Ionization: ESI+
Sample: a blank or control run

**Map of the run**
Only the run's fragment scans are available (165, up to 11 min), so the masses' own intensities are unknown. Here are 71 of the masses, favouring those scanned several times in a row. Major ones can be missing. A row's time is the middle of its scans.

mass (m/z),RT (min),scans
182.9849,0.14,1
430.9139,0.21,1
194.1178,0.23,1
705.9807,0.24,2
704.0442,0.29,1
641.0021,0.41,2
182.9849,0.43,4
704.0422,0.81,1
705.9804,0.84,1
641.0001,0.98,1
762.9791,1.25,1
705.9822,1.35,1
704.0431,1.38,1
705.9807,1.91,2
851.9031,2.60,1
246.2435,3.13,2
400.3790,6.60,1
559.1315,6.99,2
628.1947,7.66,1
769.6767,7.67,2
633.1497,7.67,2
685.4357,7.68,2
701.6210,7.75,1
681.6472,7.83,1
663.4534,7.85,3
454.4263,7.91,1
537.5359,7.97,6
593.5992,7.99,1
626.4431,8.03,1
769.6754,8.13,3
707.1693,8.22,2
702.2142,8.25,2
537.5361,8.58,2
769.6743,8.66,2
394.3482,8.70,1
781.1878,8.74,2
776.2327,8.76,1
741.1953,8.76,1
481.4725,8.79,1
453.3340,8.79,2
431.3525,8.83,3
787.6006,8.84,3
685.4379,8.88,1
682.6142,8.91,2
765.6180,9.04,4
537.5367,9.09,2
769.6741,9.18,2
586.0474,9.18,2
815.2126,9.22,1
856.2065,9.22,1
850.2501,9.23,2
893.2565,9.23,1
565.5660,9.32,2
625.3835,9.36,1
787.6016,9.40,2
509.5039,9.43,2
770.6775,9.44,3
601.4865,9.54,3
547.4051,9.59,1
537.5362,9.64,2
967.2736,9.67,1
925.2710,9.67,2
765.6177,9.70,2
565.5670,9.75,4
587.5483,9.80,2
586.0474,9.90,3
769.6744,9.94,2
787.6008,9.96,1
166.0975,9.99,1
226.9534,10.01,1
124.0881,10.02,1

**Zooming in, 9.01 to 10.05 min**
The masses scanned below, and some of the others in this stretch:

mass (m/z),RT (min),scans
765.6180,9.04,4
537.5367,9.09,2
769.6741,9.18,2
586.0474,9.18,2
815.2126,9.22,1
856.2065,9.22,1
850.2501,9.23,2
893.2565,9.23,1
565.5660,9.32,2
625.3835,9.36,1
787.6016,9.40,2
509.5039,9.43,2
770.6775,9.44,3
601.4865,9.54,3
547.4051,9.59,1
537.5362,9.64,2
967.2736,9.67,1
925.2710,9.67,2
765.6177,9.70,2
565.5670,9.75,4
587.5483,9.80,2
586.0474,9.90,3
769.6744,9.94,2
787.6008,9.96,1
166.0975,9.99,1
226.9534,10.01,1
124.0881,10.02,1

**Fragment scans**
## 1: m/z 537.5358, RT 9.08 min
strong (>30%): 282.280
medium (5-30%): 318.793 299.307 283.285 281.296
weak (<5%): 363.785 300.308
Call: [M+H]+ of C34H68N2O2; a weak lead is N-[2-(hexadecanoylamino)ethyl]hexadecanamide, CCCCCCCCCCCCCCCC(=O)NCCNC(=O)CCCCCCCCCCCCCCC or something close to it.
Assigned peaks: 281.296 C18H37N2+ | 282.280 C18H36NO+ | 299.307 C18H39N2O+

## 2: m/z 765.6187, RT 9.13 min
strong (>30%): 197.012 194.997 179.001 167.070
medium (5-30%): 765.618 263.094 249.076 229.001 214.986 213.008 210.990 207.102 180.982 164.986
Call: Not annotated.

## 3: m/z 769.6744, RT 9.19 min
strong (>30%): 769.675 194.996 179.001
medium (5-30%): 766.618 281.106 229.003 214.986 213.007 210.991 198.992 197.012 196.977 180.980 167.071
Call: Not annotated.

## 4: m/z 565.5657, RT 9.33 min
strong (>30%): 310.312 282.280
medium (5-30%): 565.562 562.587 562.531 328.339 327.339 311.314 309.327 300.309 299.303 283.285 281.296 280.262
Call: Ion formula probably C36H73N2O2+. A better scan would help confirm this.

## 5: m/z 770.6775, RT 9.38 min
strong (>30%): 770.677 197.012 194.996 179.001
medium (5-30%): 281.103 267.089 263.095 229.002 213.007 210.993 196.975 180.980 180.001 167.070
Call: Not annotated.

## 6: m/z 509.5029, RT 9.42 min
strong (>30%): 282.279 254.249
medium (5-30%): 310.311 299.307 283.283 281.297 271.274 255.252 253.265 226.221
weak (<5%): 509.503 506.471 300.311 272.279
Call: [M+H]+ of C32H64N2O2; a weak lead is N-[2-(tetradecanoylamino)ethyl]hexadecanamide, CCCCCCCCCCCCCCCC(=O)NCCNC(=O)CCCCCCCCCCCCC or something close to it.
Assigned peaks: 253.265 C16H33N2+ | 254.249 C16H32NO+ | 271.274 C16H35N2O+ | 281.297 C18H37N2+ | 282.279 C18H36NO+ | 299.307 C18H39N2O+ | 310.311 C20H40NO+ (C12H25NO lost) | 509.503 C32H65N2O2+ (precursor)

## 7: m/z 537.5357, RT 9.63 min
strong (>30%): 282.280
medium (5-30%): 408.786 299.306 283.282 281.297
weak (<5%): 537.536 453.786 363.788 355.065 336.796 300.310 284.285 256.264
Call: [M+H]+ of C34H68N2O2; a weak lead is N-[2-(hexadecanoylamino)ethyl]hexadecanamide, CCCCCCCCCCCCCCCC(=O)NCCNC(=O)CCCCCCCCCCCCCCC or something close to it. Class: Fatty Acyls.
Assigned peaks: 282.280 C18H36NO+ | 299.306 C18H39N2O+ | 537.536 C34H69N2O2+ (precursor)

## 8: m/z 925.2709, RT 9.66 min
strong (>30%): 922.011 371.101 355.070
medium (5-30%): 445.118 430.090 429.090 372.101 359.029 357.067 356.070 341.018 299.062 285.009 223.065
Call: Reads as siloxane background ion.

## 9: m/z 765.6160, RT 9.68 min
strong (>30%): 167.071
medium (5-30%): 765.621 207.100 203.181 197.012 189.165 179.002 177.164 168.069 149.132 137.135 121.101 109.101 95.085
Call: Unknown.

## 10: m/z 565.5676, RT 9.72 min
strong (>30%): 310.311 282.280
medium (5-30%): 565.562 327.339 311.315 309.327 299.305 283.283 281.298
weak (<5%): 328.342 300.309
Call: [M+H]+ of C36H72N2O2; probably N-[2-(hexadecanoylamino)ethyl]octadecanamide, CCCCCCCCCCCCCCCCCC(=O)NCCNC(=O)CCCCCCCCCCCCCCC or a near isomer. Class: Fatty Acyls.
Assigned peaks: 282.280 C18H36NO+ | 299.305 C18H39N2O+ | 309.327 C20H41N2+ | 310.311 C20H40NO+ | 327.339 C20H43N2O+ | 565.562 C36H73N2O2+ (precursor)

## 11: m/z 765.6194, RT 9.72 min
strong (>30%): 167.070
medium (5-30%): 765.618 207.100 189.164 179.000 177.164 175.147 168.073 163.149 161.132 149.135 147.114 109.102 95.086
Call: Not annotated.

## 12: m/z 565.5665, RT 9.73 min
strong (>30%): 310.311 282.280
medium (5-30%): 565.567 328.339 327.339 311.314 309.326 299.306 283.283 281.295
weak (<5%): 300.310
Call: [M+H]+ of C36H72N2O2; probably N-[2-(hexadecanoylamino)ethyl]octadecanamide, CCCCCCCCCCCCCCCCCC(=O)NCCNC(=O)CCCCCCCCCCCCCCC or a near isomer. Class: Fatty Acyls.
Assigned peaks: 281.295 C18H37N2+ | 282.280 C18H36NO+ | 299.306 C18H39N2O+ | 309.326 C20H41N2+ | 310.311 C20H40NO+ | 327.339 C20H43N2O+ | 565.567 C36H73N2O2+ (precursor)

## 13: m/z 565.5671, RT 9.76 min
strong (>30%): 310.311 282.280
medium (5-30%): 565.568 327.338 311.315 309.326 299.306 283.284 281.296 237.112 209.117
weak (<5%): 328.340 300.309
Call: [M+H]+ of C36H72N2O2; probably N-[2-(hexadecanoylamino)ethyl]octadecanamide, CCCCCCCCCCCCCCCCCC(=O)NCCNC(=O)CCCCCCCCCCCCCCC or a near isomer. Class: Fatty Acyls.
Assigned peaks: 281.296 C18H37N2+ | 282.280 C18H36NO+ | 299.306 C18H39N2O+ | 309.326 C20H41N2+ | 310.311 C20H40NO+ | 327.338 C20H43N2O+ | 565.568 C36H73N2O2+ (precursor)

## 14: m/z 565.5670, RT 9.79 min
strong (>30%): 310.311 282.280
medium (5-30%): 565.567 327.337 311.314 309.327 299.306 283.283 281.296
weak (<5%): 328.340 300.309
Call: [M+H]+ of C36H72N2O2; probably N-[2-(hexadecanoylamino)ethyl]octadecanamide, CCCCCCCCCCCCCCCCCC(=O)NCCNC(=O)CCCCCCCCCCCCCCC or a near isomer.
Assigned peaks: 281.296 C18H37N2+ | 282.280 C18H36NO+ | 299.306 C18H39N2O+ | 309.327 C20H41N2+ | 310.311 C20H40NO+ | 327.337 C20H43N2O+ | 565.567 C36H73N2O2+ (precursor)

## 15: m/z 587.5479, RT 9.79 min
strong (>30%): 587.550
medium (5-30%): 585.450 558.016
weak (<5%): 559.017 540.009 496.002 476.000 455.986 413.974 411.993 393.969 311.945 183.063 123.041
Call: Elutes with scan 10, and the two masses fit one molecule, C36H72N2O2, as [M+H]+ there and [M+Na]+ here. So this ion is probably C36H72N2NaO2+.

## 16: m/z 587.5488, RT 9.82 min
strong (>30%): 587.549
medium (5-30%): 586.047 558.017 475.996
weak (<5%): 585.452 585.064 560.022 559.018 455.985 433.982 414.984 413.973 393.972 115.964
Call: Comes out with scan 10, and the two masses fit one molecule, C36H72N2O2, as [M+H]+ there and [M+Na]+ here. The ion is then C36H72N2NaO2+.

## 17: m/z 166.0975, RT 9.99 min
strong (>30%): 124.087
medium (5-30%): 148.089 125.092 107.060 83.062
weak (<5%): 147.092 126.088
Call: C8H12N3O+; most likely C8H11N3O as [M+H]+. No structure assigned. A better scan would help confirm this.
Assigned peaks: 107.060 C6H7N2+ (C2H5NO lost) | 124.087 C6H10N3+ (C2H2O lost)

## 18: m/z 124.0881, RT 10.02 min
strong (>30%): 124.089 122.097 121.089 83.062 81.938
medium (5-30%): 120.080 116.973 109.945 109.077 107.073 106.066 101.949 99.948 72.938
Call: Not annotated.

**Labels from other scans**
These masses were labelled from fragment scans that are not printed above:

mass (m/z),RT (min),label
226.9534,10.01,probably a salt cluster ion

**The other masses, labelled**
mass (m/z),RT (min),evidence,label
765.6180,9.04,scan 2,no label
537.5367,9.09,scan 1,"tentatively N-[2-(hexadecanoylamino)ethyl]hexadecanamide or an isomer, C34H68N2O2 [M+H]+, usually a lab contaminant"
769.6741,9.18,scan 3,no label
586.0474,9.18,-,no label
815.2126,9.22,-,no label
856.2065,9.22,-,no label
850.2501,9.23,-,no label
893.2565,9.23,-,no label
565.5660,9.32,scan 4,tentatively C36H73N2O2+
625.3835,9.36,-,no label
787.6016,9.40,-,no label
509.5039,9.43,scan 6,"tentatively N-[2-(tetradecanoylamino)ethyl]hexadecanamide or an isomer, C32H64N2O2 [M+H]+, usually a lab contaminant"
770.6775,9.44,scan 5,no label
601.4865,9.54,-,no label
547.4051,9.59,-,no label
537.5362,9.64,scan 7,"tentatively N-[2-(hexadecanoylamino)ethyl]hexadecanamide or an isomer, C34H68N2O2 [M+H]+, usually a lab contaminant"
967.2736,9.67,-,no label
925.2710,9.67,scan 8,probably a siloxane background ion
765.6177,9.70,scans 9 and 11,no label
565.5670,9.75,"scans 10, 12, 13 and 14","likely N-[2-(hexadecanoylamino)ethyl]octadecanamide or an isomer, C36H72N2O2 [M+H]+, usually a lab contaminant"
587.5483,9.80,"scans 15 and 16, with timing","probably [M+Na]+ of the molecule that gives 565.5670 (likely N-[2-(hexadecanoylamino)ethyl]octadecanamide or an isomer), usually a lab contaminant"
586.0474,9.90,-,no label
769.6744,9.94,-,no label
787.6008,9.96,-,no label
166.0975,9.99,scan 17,probably C8H11N3O [M+H]+
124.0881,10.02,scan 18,no label

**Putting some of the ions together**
- At 9.75 min, 2 masses probably come from one molecule, likely N-[2-(hexadecanoylamino)ethyl]octadecanamide or an isomer (C36H72N2O2), usually a lab contaminant: 565.5670 [M+H]+ and 587.5483 [M+Na]+.